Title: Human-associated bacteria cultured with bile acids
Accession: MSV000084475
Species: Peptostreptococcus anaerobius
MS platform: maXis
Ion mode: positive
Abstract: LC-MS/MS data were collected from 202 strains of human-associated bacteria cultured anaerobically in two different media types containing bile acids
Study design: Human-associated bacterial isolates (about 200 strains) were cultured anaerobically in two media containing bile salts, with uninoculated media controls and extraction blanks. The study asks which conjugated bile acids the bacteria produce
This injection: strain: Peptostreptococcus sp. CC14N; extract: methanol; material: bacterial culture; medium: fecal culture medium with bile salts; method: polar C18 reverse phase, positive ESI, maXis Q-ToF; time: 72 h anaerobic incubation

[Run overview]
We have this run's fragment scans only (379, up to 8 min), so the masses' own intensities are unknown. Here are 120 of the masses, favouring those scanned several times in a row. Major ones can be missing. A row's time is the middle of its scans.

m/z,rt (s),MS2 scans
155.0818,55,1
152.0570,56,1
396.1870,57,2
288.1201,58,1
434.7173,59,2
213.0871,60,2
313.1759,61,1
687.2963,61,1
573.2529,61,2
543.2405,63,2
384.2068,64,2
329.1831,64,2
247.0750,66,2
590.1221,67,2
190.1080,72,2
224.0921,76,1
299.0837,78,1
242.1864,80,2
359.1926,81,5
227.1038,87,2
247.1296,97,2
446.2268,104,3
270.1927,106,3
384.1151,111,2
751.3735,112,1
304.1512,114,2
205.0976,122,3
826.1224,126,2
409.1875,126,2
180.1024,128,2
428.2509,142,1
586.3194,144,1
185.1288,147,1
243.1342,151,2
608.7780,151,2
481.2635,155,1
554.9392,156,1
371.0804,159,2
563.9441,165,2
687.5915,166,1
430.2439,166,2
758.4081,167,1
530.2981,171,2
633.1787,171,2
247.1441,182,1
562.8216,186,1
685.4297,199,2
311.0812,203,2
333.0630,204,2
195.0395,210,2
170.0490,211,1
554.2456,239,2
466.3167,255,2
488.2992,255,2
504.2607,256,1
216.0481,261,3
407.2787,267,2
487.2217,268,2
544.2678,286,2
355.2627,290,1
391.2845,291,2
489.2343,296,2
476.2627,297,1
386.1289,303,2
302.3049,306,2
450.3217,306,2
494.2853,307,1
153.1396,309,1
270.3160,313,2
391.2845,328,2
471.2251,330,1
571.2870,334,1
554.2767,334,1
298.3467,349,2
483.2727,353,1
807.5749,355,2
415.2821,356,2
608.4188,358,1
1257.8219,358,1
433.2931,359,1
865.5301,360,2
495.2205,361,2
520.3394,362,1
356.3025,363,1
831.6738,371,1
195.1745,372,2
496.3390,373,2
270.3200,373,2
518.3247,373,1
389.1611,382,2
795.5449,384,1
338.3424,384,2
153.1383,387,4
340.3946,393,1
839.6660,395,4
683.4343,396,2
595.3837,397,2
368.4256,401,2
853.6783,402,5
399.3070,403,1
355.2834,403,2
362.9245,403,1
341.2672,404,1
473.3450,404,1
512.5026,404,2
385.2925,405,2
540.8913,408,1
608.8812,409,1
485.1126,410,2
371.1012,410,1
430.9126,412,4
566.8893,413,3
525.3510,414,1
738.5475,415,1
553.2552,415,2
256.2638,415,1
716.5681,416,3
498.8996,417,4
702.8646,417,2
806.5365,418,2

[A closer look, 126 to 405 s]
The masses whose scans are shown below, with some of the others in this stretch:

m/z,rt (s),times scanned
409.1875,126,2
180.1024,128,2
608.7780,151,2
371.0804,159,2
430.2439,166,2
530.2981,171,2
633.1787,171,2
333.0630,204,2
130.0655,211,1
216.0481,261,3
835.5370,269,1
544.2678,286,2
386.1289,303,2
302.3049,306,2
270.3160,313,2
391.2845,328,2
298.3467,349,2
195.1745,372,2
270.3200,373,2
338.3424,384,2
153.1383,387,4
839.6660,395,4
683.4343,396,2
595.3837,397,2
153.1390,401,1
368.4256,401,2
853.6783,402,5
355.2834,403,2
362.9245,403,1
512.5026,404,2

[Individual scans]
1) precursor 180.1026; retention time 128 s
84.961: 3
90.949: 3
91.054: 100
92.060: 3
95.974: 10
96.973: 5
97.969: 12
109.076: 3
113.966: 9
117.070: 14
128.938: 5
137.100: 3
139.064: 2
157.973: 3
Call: Composition C10H14NO2+; not identified further. A better scan would help confirm this. Confidence 0.98.
Fragment ions: 91.054 = C7H7+ (loss of C3H7NO2); 117.070 = C9H9+ (loss of CH5NO2)

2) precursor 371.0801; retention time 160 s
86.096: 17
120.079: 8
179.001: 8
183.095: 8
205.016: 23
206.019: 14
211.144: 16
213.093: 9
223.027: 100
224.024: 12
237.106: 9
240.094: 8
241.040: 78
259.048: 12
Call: Best ion formula, uncertain: C19H16ClN2O4+. Confidence 0.54.
Fragment ions: 179.001 = C8H4ClN2O+ (loss of C11H12O3); 205.016 = C10H6ClN2O+ (loss of C9H10O3); 223.027 = C10H8ClN2O2+ (loss of C9H8O2); 224.024 = C11H9ClO3+•

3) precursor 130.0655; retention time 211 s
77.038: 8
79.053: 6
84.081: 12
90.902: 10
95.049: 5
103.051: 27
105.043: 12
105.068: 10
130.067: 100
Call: By mass alone: 77.038 C6H5+. Formula: undetermined. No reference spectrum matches.

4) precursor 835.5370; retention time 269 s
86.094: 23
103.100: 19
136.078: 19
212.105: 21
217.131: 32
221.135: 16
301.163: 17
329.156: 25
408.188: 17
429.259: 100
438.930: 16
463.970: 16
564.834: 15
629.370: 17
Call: Best ion formula, uncertain: C48H76NaO10+. A better scan would help confirm this.

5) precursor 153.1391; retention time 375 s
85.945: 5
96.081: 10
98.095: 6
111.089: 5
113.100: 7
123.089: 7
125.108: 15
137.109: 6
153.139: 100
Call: Composition C9H17N2+; not identified further. A better scan would help confirm this.

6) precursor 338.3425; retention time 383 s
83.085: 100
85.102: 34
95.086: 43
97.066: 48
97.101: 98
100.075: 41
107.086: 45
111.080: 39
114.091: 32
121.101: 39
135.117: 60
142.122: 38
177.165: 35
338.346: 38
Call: Ion C22H44NO+, likely [M+H]+ of C22H43NO; structure open. Confidence 0.94. Likely class: Fatty Acyls.
Fragment ions: 83.085 = C6H11+; 95.086 = C7H11+; 97.066 = C6H9O+; 97.101 = C7H13+; 100.075 = C5H10NO+; 107.086 = C8H11+; 111.080 = C7H11O+; 114.091 = C6H12NO+; 121.101 = C9H13+; 135.117 = C10H15+; 142.122 = C8H16NO+ (loss of C14H28); 177.165 = C13H21+

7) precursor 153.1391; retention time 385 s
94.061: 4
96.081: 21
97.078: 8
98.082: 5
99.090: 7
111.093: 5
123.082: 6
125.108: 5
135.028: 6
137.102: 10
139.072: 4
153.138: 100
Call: Composition C9H17N2+; not identified further.

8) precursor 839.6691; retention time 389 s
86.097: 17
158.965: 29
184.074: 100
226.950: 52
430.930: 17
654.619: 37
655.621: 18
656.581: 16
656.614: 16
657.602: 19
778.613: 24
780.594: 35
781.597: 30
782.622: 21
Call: Losses from the precursor: C3H9N to 780.594. By mass alone: 86.097 C5H12N+. Formula: undetermined. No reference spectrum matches.

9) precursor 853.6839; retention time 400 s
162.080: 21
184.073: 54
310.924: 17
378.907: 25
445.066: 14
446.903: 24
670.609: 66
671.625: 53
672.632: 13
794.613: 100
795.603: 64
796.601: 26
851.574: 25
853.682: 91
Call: Best ion formula, uncertain: C49H94N2O7P+. A better scan would help confirm this.

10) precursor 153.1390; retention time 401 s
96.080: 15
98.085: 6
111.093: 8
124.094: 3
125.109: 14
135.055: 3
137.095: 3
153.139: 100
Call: Composition C9H17N2+; not identified further. A better scan would help confirm this.

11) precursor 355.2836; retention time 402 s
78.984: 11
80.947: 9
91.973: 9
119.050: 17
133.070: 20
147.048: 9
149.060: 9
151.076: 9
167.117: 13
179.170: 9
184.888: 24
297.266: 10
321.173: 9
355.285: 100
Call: Best ion formula, uncertain: C21H39O4+. A better scan would help confirm this.

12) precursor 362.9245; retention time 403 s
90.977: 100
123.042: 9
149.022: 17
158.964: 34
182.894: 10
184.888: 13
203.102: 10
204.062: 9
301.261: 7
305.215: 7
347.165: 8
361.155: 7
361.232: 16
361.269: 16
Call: Reads as salt cluster ion. Confidence 0.80.

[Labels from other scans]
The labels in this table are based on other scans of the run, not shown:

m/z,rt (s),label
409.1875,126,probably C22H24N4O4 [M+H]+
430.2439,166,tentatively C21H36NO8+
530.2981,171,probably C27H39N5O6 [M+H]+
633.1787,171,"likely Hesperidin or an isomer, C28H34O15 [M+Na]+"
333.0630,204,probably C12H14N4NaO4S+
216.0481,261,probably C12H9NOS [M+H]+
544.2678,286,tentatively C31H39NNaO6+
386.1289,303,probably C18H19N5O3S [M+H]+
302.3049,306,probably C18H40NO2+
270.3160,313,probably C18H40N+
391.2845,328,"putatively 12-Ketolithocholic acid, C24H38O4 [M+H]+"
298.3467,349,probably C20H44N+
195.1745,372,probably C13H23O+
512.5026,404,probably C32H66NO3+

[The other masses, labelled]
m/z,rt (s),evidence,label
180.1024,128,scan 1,probably C10H14NO2+
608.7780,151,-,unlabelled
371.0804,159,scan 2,tentatively C19H16ClN2O4+
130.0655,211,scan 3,unlabelled
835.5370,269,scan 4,tentatively C48H76NaO10+
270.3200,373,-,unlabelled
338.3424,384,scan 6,probably C22H43NO [M+H]+
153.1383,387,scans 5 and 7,probably C9H17N2+
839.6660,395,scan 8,unlabelled
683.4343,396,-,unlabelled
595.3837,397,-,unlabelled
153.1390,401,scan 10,probably C9H17N2+
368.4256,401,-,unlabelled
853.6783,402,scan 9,tentatively C49H94N2O7P+
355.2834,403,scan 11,tentatively C21H39O4+
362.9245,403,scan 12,probably a salt cluster ion